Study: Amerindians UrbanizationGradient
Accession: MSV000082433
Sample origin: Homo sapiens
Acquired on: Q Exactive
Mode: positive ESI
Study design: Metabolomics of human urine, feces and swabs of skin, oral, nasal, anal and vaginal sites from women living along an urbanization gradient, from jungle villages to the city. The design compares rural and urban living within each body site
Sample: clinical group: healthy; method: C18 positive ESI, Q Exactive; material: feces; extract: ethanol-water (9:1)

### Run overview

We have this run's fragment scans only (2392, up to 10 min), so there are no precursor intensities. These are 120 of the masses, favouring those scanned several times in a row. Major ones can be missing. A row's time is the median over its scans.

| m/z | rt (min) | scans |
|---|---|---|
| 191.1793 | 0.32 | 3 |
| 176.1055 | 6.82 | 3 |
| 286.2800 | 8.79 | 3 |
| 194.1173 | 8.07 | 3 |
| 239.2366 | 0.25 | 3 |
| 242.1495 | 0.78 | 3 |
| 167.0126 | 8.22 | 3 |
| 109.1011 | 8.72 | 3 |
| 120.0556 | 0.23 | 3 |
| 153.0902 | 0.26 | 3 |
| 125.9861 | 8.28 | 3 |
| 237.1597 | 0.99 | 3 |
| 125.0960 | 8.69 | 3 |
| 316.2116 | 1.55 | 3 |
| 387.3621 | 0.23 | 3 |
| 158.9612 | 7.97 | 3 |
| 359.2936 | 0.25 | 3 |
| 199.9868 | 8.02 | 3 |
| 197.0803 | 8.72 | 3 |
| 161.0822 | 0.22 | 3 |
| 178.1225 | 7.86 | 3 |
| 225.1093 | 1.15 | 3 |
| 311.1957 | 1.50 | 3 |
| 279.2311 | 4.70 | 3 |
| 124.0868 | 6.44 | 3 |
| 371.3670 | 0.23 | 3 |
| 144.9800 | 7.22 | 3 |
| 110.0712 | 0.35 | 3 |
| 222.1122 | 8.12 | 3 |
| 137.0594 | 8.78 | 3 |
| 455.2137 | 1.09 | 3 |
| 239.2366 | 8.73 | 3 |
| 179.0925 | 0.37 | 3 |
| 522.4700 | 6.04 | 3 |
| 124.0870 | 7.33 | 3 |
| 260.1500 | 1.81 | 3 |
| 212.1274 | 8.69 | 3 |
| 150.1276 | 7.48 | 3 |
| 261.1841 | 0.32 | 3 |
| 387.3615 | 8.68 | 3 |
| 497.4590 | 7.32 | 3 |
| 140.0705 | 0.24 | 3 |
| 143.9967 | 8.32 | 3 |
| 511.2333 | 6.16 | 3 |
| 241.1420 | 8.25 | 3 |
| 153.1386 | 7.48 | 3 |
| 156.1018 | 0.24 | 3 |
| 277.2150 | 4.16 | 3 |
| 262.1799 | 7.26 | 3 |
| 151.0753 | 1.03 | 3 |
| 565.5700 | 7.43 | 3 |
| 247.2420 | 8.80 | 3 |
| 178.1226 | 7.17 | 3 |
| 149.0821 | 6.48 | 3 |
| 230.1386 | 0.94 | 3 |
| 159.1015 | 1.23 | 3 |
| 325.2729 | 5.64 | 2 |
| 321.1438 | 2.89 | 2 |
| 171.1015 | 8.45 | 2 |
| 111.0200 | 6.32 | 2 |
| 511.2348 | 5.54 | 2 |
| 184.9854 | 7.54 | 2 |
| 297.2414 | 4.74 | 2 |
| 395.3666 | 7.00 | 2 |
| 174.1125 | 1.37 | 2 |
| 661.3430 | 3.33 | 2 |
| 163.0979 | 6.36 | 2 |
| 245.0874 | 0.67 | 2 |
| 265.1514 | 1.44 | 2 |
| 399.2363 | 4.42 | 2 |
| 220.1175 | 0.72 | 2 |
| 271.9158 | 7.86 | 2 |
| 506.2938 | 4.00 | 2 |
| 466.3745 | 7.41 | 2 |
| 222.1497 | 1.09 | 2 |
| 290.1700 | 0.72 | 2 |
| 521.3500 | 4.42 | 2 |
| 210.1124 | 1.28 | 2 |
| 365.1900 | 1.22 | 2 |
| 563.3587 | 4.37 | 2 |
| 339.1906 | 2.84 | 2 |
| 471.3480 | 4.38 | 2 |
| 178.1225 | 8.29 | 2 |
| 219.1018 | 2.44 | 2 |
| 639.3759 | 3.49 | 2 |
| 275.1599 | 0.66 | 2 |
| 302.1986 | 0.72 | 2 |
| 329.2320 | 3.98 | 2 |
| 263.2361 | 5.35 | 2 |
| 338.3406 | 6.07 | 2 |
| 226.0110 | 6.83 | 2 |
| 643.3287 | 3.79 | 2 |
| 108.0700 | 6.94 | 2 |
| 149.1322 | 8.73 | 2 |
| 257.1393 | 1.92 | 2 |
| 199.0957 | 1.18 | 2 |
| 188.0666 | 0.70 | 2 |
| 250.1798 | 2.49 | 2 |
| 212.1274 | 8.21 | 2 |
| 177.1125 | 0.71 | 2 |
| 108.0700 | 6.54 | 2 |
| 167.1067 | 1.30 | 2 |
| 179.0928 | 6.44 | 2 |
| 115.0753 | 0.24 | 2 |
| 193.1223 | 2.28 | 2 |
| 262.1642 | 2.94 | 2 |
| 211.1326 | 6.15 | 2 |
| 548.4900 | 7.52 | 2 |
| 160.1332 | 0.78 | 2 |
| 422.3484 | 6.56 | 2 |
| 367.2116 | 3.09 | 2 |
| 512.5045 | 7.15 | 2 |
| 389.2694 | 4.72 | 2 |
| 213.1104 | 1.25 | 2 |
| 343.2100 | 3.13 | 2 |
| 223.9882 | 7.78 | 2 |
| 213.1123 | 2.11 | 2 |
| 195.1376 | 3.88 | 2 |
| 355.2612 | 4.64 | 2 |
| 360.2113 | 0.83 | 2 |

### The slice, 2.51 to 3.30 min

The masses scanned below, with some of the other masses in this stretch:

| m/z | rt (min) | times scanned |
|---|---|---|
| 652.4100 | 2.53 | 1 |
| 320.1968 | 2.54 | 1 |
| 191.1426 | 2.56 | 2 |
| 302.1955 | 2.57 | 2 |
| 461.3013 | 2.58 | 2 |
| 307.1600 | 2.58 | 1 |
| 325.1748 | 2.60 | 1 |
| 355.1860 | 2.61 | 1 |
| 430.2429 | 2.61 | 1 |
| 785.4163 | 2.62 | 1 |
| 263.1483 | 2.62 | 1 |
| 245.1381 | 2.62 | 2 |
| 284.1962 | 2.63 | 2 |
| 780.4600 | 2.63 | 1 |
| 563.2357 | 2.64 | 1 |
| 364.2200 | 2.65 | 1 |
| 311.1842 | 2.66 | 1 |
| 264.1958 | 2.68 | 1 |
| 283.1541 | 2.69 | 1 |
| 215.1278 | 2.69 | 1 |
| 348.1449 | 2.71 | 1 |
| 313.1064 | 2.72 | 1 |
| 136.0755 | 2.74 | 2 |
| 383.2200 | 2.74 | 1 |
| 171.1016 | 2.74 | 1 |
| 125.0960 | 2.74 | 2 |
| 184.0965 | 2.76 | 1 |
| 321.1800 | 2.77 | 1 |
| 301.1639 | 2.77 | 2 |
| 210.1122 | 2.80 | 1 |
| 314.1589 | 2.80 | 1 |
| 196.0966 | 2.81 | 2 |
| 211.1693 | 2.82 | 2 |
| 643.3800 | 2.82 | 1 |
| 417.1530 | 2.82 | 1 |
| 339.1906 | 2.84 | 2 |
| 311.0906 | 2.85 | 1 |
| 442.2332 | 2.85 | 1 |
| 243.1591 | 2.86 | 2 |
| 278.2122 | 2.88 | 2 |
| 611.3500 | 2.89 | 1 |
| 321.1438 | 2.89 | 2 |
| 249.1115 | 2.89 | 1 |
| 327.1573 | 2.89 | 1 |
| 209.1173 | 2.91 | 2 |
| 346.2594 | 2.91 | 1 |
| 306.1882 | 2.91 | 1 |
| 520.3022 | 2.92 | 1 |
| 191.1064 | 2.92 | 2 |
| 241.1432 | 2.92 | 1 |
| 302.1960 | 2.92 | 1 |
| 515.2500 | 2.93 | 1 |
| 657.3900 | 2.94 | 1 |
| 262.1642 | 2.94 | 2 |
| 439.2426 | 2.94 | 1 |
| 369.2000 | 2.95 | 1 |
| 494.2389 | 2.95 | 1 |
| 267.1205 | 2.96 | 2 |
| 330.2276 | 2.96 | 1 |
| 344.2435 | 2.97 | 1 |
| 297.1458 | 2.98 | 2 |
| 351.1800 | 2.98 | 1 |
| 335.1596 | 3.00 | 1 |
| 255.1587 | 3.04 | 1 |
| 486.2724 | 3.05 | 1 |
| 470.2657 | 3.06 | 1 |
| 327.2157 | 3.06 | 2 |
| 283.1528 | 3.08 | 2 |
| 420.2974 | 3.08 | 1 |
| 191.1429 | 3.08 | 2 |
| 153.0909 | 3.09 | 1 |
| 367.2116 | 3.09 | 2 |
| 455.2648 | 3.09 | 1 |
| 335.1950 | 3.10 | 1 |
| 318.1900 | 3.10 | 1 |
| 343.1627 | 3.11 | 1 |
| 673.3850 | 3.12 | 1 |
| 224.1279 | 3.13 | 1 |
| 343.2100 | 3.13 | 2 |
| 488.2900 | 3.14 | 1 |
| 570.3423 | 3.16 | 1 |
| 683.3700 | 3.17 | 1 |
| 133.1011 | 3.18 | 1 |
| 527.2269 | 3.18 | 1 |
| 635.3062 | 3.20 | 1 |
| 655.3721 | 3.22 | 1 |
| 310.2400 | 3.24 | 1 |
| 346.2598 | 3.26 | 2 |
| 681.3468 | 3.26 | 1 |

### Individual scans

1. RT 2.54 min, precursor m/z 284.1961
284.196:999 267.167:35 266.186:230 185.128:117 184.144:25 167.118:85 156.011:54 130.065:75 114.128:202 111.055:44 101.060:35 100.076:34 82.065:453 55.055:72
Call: Tentative composition C14H26N3O3+. Estimated probability 0.66.
Annotated peaks: 284.196 C14H26N3O3+ (precursor); 266.186 C14H24N3O2+ (H2O lost); 185.128 C9H17N2O2+ (C5H9NO lost); 184.144 C9H18N3O+; 167.118 C9H15N2O+; 130.065 C9H8N+; 114.128 C7H16N+; 111.055 C5H7N2O+; 101.060 C5H9O2+; 100.076 C5H10NO+; 82.065 C5H8N+; 55.055 C4H7+

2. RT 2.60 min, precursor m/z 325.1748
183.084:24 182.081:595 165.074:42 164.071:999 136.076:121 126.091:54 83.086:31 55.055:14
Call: Tentative composition C16H25N2O5+. Another ion of the same compound would help confirm this. Estimated probability 0.71.
Annotated peaks: 182.081 C9H12NO3+; 164.071 C9H10NO2+; 136.076 C8H10NO+; 126.091 C7H12NO+

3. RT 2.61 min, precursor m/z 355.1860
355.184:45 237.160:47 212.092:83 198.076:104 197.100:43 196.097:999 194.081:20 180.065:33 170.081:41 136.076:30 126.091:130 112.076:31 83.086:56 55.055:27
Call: Small ions: 83.086 C6H11+. Formula candidates: C17H27N2O6+ 0.36. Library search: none.

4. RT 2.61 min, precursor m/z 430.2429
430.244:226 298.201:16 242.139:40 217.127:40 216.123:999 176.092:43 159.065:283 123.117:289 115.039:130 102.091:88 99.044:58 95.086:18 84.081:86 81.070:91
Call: [M+H]+ of C21H35NO8, probably COC(=O)CCC(=O)OCCN1C(C)(C)CC(OC(=O)CCC(=O)OC)CC1(C)C. Estimated probability 0.78.
Ranked candidates for C21H35NO8 [M+H]+: COC(=O)CCC(=O)OCCN1C(C)(C)CC(OC(=O)CCC(=O)OC)CC1(C)C 78%; other 22%
Annotated peaks: 430.244 C21H36NO8+ (precursor); 216.123 C10H18NO4+; 176.092 C7H14NO4+; 159.065 C7H11O4+; 123.117 C9H15+; 115.039 C5H7O3+; 102.091 C5H12NO+; 99.044 C5H7O2+; 84.081 C5H10N+ tetrahydropyridinium (piperidine type); 81.070 C6H9+

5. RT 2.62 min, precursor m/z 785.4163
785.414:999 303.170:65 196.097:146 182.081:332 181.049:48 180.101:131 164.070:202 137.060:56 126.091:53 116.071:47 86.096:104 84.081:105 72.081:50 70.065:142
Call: Small ions: 116.071 C5H10NO2+, 86.096 C5H12N+, 84.081 C5H10N+, 72.081 C4H10N+, 70.065 C4H8N+. Commonly read as 86.096 (leucine or isoleucine immonium), 84.081 (lysine or pipecolate immonium), 70.065 (proline immonium), though other structures fit. No confident formula. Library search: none.

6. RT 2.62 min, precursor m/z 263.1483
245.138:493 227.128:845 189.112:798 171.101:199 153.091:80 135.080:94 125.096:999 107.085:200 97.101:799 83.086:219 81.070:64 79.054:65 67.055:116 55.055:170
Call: Likely the lipid MG 9:1;O2 (C12H22O6, [M+H]+). Estimated probability 0.78.
Annotated peaks: 245.138 C12H21O5+ (H2O lost); 227.128 C12H19O4+ (2 H2O lost); 189.112 C9H17O4+ (C3H6O2 lost); 171.101 C9H15O3+ (C3H8O3 lost); 153.091 C9H13O2+; 135.080 C9H11O+; 107.085 C8H11+; 97.101 C7H13+; 83.086 C6H11+; 81.070 C6H9+; 79.054 C6H7+; 67.055 C5H7+; 55.055 C4H7+

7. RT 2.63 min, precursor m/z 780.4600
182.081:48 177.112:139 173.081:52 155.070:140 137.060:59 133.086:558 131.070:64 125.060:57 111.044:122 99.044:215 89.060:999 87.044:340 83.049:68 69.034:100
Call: Small ions: 89.060 C4H9O2+, 87.044 C4H7O2+. Commonly read as 89.060 (polyethylene glycol unit), though other structures fit. No confident formula. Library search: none.

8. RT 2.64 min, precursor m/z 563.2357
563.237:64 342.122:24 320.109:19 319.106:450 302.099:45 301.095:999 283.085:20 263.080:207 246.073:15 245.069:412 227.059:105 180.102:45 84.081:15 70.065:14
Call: Formula candidates: C29H36N2NaO8+ 0.11. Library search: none.

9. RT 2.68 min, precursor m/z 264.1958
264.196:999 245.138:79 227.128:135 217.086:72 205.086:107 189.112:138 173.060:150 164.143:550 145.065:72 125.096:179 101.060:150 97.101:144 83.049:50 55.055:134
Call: Tentative composition C16H26NO2+. Estimated probability 0.70.
Annotated peaks: 264.196 C16H26NO2+ (precursor); 164.143 C11H18N+; 145.065 C10H9O+; 101.060 C5H9O2+; 97.101 C7H13+; 83.049 C5H7O+; 55.055 C4H7+

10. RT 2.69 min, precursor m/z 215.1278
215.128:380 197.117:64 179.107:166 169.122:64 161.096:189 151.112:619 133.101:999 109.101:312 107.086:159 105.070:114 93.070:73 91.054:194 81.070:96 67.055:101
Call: C11H18O4, [M+H]+: 2-Undecenedioic acid or an isomer (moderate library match). O=C(O)C=CCCCCCCCC(=O)O.
Annotated peaks: 215.128 C11H19O4+ (precursor); 151.112 C10H15O+ (CH2O2 + H2O lost); 133.101 C10H13+; 109.101 C8H13+; 107.086 C8H11+; 105.070 C8H9+; 93.070 C7H9+; 91.054 C7H7+; 81.070 C6H9+

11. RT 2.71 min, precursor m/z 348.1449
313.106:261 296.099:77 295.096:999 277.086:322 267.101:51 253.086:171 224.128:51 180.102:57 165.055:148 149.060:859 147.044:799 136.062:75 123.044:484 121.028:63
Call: Likely formula C18H18O6 ([M+NH4]+, ion C18H22NO6+). Estimated probability 0.99.
Ranked candidates for C18H18O6 [M+NH4]+: O=C(O)CC(c1cccc(O)c1)C(CC(=O)O)c1cccc(O)c1 (in silico) 12%; O=C(O)CCc1ccc(Oc2cc(CCC(=O)O)ccc2O)cc1 4%; other 84%
Annotated peaks: 313.106 C18H17O5+ (H2O + NH3 lost); 295.096 C18H15O4+ (2 H2O + NH3 lost); 277.086 C18H13O3+; 267.101 C17H15O3+; 253.086 C16H13O3+; 224.128 C12H18NO3+; 180.102 C10H14NO2+; 165.055 C9H9O3+; 149.060 C9H9O2+; 147.044 C9H7O2+; 123.044 C7H7O2+; 121.028 C7H5O2+

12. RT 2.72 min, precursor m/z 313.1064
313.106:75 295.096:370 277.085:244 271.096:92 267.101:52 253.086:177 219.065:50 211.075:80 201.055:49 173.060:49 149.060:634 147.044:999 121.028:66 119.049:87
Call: Elutes with scan 11, and the two masses fit one molecule, C18H18O6, as [M+NH4]+ there and [M+H-H2O]+ here. That would make the ion C18H17O5+.
Annotated peaks: 313.106 C18H17O5+ (precursor); 295.096 C18H15O4+ (H2O lost); 277.085 C18H13O3+ (2 H2O lost); 271.096 C16H15O4+ (C2H2O lost); 267.101 C17H15O3+ (CH2O2 lost); 253.086 C16H13O3+ (C2H4O2 lost); 219.065 C12H11O4+ (C6H6O lost); 211.075 C14H11O2+; 201.055 C12H9O3+; 173.060 C11H9O2+; 149.060 C9H9O2+; 147.044 C9H7O2+; 121.028 C7H5O2+; 119.049 C8H7O+

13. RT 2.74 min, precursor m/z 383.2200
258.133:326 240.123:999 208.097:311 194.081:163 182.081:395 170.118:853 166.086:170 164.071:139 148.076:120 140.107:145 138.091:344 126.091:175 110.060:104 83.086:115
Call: Small ions: 83.086 C6H11+. No confident formula. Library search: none.

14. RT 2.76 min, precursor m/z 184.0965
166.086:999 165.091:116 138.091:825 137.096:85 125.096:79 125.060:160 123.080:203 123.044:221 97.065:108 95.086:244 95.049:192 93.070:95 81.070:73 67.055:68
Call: Ion formula C9H14NO3+; adduct and structure open. Estimated probability 0.99.
Annotated peaks: 166.086 C9H12NO2+ (H2O lost); 138.091 C8H12NO+ (CH2O2 lost); 125.060 C7H9O2+ (C2H5NO lost); 123.080 C8H11O+ (CH3NO2 lost); 123.044 C7H7O2+ (C2H7NO lost); 97.065 C6H9O+ (C3H5NO2 lost); 95.086 C7H11+ (C2H3NO3 lost); 95.049 C6H7O+ (C3H7NO2 lost); 93.070 C7H9+ (C2H5NO3 lost); 81.070 C6H9+; 67.055 C5H7+

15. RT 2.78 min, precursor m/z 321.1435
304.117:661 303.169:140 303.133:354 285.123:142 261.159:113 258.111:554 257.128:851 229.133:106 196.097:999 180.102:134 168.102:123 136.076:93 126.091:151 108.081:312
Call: Tentative composition C16H21N2O5+. Estimated probability 0.77.
Annotated peaks: 304.117 C16H18NO5+ (NH3 lost); 303.133 C16H19N2O4+ (H2O lost); 285.123 C16H17N2O3+ (2 H2O lost); 258.111 C15H16NO3+ (CH5NO2 lost); 257.128 C15H17N2O2+ (CH2O2 + H2O lost); 229.133 C14H17N2O+ (C2H4O4 lost); 196.097 C10H14NO3+; 180.102 C10H14NO2+; 168.102 C9H14NO2+; 136.076 C8H10NO+; 126.091 C7H12NO+; 108.081 C7H10N+

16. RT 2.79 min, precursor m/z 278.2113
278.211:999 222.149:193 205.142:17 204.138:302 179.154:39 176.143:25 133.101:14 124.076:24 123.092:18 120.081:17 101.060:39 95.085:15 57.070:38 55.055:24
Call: Likely formula C17H27NO2 ([M+H]+, ion C17H28NO2+). Estimated probability 0.90.
Annotated peaks: 278.211 C17H28NO2+ (precursor); 222.149 C13H20NO2+ (C4H8 lost); 204.138 C13H18NO+ (C4H10O lost); 176.143 C12H18N+; 133.101 C10H13+; 124.076 C7H10NO+; 120.081 C8H10N+; 101.060 C5H9O2+; 95.085 C7H11+; 57.070 C4H9+; 55.055 C4H7+

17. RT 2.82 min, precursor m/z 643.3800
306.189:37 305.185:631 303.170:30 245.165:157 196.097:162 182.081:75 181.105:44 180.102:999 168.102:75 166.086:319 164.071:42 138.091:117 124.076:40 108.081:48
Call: Formula candidates: C32H55N2O11+ 0.09. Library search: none.

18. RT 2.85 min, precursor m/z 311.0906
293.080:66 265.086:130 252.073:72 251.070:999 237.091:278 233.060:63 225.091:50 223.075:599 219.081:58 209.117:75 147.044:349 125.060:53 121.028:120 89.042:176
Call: Likely formula C18H14O5 ([M+H]+, ion C18H15O5+). Estimated probability 0.90.
Annotated peaks: 293.080 C18H13O4+ (H2O lost); 265.086 C17H13O3+ (CH2O2 lost); 251.070 C16H11O3+ (C2H4O2 lost); 237.091 C16H13O2+ (C2H2O3 lost); 233.060 C16H9O2+ (C2H6O3 lost); 225.091 C15H13O2+ (C3H2O3 lost); 223.075 C15H11O2+ (C3H4O3 lost); 219.081 C16H11O+ (C2H4O4 lost); 147.044 C9H7O2+; 125.060 C7H9O2+; 121.028 C7H5O2+

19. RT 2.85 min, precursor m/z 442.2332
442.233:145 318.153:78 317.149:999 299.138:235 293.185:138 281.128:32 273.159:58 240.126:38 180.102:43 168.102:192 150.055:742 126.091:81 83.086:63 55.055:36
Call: Ion formula C24H32N3O5+; adduct and structure open. Estimated probability 0.92.
Annotated peaks: 442.233 C24H32N3O5+ (precursor); 317.149 C17H21N2O4+; 299.138 C17H19N2O3+; 293.185 C16H25N2O3+; 273.159 C16H21N2O2+; 180.102 C10H14NO2+; 168.102 C9H14NO2+; 150.055 C8H8NO2+; 126.091 C7H12NO+; 83.086 C6H11+

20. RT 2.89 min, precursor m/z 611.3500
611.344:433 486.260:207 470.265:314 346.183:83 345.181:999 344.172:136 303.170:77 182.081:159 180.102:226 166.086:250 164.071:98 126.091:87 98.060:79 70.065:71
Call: Small ions: 70.065 C4H8N+. No confident formula. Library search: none.

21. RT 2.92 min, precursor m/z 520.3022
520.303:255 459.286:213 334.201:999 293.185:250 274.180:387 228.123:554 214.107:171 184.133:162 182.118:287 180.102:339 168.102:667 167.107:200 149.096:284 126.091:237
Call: Formula candidates: C25H47NO8P+ 0.28. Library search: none.

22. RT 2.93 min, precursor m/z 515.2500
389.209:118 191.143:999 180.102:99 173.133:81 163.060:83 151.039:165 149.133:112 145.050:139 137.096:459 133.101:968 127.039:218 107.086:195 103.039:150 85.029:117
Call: Likely formula C25H38O11 ([M+H]+, ion C25H39O11+). Estimated probability 0.98. Likely class: Saccharolipids.
Ranked candidates for C25H38O11 [M+H]+: CC1=CC(=O)CC(C)(C)C1C=CC(C)OC1OC(CO)C(O)C(OC(=O)CC(C)(O)CC(=O)O)C1O (in silico) 8%; CC1=CC(=O)CC(C)(C)C1C=CC(C)OC1OC(COC(=O)CC(C)(O)CC(=O)O)C(O)C(O)C1O (in silico) 7%; other 85%
Annotated peaks: 191.143 C13H19O+; 173.133 C13H17+; 163.060 C6H11O5+; 151.039 C8H7O3+; 149.133 C11H17+; 145.050 C6H9O4+; 137.096 C9H13O+; 133.101 C10H13+; 127.039 C6H7O3+; 107.086 C8H11+; 103.039 C4H7O3+; 85.029 C4H5O2+

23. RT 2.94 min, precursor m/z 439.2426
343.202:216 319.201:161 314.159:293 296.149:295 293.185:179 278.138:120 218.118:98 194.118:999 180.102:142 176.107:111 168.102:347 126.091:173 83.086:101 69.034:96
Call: Losses from the precursor: C6H10O4 to 293.185. Formula candidates: C22H35N2O7+ 0.69. The first would be C22H34N2O7 as [M+H]+. Under C22H35N2O7+: assigned product ions: 343.202 C20H27N2O3+, 319.201 C18H27N2O3+, 314.159 C15H24NO6+, 296.149 C15H22NO5+, 293.185 C16H25N2O3+, 278.138 C15H20NO4+, 218.118 C13H16NO2+, 194.118 C11H16NO2+, 180.102 C10H14NO2+, 176.107 C11H14NO+, 168.102 C9H14NO2+, 126.091 C7H12NO+, 83.086 C6H11+, 69.034 C4H5O+. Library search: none.

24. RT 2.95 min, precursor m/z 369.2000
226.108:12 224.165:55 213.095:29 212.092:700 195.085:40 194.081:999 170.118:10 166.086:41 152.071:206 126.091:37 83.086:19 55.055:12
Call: Formula candidates: C18H29N2O6+ 0.18. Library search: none.

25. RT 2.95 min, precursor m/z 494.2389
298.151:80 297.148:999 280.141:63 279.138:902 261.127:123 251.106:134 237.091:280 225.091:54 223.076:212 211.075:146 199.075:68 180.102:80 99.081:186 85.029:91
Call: Likely formula C25H32O9 ([M+NH4]+, ion C25H36NO9+). Estimated probability 0.99.
Annotated peaks: 297.148 C19H21O3+; 261.127 C19H17O+; 251.106 C17H15O2+; 237.091 C16H13O2+; 225.091 C15H13O2+; 223.076 C15H11O2+; 211.075 C14H11O2+; 199.075 C13H11O2+; 180.102 C10H14NO2+; 99.081 C6H11O+; 85.029 C4H5O2+

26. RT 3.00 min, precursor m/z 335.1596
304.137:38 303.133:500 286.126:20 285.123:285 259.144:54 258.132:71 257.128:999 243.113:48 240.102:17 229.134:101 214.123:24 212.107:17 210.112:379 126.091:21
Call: Likely formula C17H22N2O5 ([M+H]+, ion C17H23N2O5+). Estimated probability 0.99.
Annotated peaks: 303.133 C16H19N2O4+ (CH4O lost); 285.123 C16H17N2O3+; 259.144 C15H19N2O2+ (C2H4O3 lost); 257.128 C15H17N2O2+ (C2H6O3 lost); 243.113 C14H15N2O2+ (C3H8O3 lost); 229.134 C14H17N2O+; 210.112 C11H16NO3+

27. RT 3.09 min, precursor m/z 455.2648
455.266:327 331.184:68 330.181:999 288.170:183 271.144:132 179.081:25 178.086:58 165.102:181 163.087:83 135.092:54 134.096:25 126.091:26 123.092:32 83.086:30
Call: Ion formula C25H35N4O4+; adduct and structure open. Estimated probability 0.91.
Annotated peaks: 455.266 C25H35N4O4+ (precursor); 330.181 C18H24N3O3+; 288.170 C16H22N3O2+; 271.144 C16H19N2O2+; 178.086 C10H12NO2+; 165.102 C9H13N2O+; 163.087 C9H11N2O+; 135.092 C8H11N2+

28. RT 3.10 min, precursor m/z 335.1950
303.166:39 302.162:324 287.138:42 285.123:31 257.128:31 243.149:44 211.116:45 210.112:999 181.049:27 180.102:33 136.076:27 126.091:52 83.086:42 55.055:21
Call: Tentative composition C18H27N2O4+. Estimated probability 0.51.
Annotated peaks: 302.162 C17H22N2O3+•; 287.138 C16H19N2O3+; 243.149 C15H19N2O+ (C3H8O3 lost); 210.112 C11H16NO3+; 126.091 C7H12NO+; 83.086 C6H11+

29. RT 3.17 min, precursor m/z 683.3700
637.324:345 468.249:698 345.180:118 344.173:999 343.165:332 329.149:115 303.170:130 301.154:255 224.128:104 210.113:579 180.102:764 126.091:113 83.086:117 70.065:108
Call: Small ions: 83.086 C6H11+, 70.065 C4H8N+. No confident formula. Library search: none.

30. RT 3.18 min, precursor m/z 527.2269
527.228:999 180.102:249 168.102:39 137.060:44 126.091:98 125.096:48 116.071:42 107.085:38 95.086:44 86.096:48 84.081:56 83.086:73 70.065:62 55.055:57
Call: Small ions: 116.071 C5H10NO2+, 107.085 C8H11+, 95.086 C7H11+, 86.096 C5H12N+, 84.081 C5H10N+, 83.086 C6H11+, 70.065 C4H8N+, 55.055 C4H7+. Commonly read as 86.096 (leucine or isoleucine immonium), 84.081 (lysine or pipecolate immonium), 70.065 (proline immonium), though other structures fit. No confident formula. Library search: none.

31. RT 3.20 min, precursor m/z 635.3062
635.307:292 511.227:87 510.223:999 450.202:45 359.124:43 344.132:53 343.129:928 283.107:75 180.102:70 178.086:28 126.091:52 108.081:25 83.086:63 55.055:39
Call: Likely formula C34H42N4O8 ([M+H]+, ion C34H43N4O8+). Estimated probability 0.87. Likely class: Tetrapyrroles and derivatives. This scan alone may not settle the call.
Annotated peaks: 635.307 C34H43N4O8+ (precursor); 510.223 C27H32N3O7+; 450.202 C25H28N3O5+; 359.124 C18H19N2O6+; 343.129 C18H19N2O5+; 283.107 C16H15N2O3+; 180.102 C10H14NO2+; 126.091 C7H12NO+; 83.086 C6H11+

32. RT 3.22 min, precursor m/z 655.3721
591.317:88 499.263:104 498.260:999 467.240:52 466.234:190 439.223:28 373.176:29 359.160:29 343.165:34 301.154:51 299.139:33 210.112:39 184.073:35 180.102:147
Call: Tentative composition C35H51N4O8+. Estimated probability 0.70.
Annotated peaks: 591.317 C33H43N4O6+; 498.260 C27H36N3O6+; 466.234 C26H32N3O5+; 301.154 C17H21N2O3+; 180.102 C10H14NO2+

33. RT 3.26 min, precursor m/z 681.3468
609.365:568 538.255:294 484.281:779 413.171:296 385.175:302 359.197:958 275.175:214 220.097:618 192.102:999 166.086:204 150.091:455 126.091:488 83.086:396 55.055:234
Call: Small ions: 83.086 C6H11+, 55.055 C4H7+. No confident formula. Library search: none.

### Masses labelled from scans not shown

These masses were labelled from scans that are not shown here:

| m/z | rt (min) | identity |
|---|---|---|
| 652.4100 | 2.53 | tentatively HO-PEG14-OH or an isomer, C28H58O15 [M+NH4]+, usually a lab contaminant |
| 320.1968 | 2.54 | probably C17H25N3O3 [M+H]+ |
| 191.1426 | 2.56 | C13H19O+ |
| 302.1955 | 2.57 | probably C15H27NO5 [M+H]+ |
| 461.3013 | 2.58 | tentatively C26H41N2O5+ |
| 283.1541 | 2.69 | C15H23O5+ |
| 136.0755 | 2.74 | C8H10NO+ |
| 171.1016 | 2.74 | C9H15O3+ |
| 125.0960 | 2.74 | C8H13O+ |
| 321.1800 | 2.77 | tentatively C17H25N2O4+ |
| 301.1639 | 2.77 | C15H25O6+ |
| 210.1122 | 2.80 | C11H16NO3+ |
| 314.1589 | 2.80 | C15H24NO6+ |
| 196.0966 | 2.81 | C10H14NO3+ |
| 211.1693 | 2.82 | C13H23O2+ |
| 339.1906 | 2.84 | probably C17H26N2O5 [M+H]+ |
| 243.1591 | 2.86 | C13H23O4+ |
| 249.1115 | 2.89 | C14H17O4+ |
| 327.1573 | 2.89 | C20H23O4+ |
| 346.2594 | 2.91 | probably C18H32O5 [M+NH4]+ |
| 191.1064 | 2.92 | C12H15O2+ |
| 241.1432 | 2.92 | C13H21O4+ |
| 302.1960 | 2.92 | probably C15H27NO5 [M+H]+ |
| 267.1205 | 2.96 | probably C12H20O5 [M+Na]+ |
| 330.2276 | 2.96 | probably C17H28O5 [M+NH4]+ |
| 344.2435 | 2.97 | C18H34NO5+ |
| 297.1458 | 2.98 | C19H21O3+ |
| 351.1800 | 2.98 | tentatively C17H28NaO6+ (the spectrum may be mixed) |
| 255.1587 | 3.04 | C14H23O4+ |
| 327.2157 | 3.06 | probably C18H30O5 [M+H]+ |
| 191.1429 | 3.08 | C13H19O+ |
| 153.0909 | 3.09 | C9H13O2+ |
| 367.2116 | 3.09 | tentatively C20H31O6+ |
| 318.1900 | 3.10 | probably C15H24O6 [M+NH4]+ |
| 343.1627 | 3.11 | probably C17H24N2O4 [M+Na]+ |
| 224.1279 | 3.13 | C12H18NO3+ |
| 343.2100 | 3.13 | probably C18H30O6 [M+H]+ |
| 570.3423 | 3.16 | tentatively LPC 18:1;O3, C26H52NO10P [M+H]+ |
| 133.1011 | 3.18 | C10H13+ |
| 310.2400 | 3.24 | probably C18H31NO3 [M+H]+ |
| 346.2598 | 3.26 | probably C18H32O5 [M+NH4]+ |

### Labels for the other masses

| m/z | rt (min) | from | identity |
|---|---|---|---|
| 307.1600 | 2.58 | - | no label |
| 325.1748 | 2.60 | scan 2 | tentatively C16H25N2O5+ |
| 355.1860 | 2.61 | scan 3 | no label |
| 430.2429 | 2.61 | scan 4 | likely COC(=O)CCC(=O)OCCN1C(C)(C)CC(OC(=O)CCC(=O)OC)CC1(C)C, C21H35NO8 [M+H]+, usually a lab contaminant |
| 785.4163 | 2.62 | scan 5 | no label |
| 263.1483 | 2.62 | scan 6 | likely MG 9:1;O2, C12H22O6 [M+H]+ |
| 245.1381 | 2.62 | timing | probably [M+H-H2O]+ of the molecule that gives 263.1483 (likely MG 9:1;O2) |
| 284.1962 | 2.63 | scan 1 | tentatively C14H26N3O3+ |
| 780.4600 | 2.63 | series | probably an ethoxylated polymer, one of a series 44.026 Da apart in neutral mass |
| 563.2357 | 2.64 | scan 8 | no label |
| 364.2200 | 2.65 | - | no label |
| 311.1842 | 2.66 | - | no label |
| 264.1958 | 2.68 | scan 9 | tentatively C16H26NO2+ |
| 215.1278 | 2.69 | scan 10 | tentatively 2-Undecenedioic acid or an isomer, C11H18O4 [M+H]+ |
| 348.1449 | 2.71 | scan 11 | probably C18H18O6 [M+NH4]+ |
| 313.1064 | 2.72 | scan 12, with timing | probably [M+H-H2O]+ of the molecule that gives 348.1449 (C18H18O6) |
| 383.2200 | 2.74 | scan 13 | no label |
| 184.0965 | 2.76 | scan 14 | C9H14NO3+ |
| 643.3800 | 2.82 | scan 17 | no label |
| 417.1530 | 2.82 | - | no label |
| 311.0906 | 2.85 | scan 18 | probably C18H14O5 [M+H]+ |
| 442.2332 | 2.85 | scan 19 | C24H32N3O5+ |
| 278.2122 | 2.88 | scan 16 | probably C17H27NO2 [M+H]+ |
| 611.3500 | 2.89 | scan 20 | no label |
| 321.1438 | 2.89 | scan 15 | tentatively C16H21N2O5+ |
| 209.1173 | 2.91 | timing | probably [M+H-2H2O]+ of the molecule that gives 267.1205 (C12H20O5) |
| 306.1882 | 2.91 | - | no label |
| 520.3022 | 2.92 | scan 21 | no label |
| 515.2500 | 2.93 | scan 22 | probably C25H38O11 [M+H]+ |
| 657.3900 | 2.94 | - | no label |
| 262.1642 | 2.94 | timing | probably [M+NH4]+ of the molecule that gives 267.1205 (C12H20O5) |
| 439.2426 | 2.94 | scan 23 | no label |
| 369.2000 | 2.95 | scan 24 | no label |
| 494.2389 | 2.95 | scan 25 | probably C25H32O9 [M+NH4]+ |
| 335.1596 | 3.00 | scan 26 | probably C17H22N2O5 [M+H]+ |
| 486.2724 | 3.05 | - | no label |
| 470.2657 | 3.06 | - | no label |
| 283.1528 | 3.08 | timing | probably [M+H-H2O]+ of the molecule that gives 318.1900 (C15H24O6) |
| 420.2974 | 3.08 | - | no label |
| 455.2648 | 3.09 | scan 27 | C25H35N4O4+ |
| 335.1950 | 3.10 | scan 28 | tentatively C18H27N2O4+ |
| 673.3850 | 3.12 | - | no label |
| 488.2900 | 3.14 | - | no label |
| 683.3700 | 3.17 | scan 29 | no label |
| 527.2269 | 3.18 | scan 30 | no label |
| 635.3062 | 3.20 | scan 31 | probably C34H42N4O8 [M+H]+ |
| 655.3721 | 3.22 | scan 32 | tentatively C35H51N4O8+ |
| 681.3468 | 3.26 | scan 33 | no label |

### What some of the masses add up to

- At 2.62 min, 2 masses probably come from one molecule, likely MG 9:1;O2 (C12H22O6): 263.1483 [M+H]+ and 245.1381 [M+H-H2O]+.
- At 2.71 min, 2 masses probably come from one molecule, C18H18O6: 348.1449 [M+NH4]+ and 313.1064 [M+H-H2O]+.
- At 2.96 min, 3 masses probably come from one molecule, C12H20O5: 267.1205 [M+Na]+, 262.1642 [M+NH4]+ and 209.1173 [M+H-2H2O]+.
- At 3.10 min, 2 masses probably come from one molecule, C15H24O6: 318.1900 [M+NH4]+ and 283.1528 [M+H-H2O]+.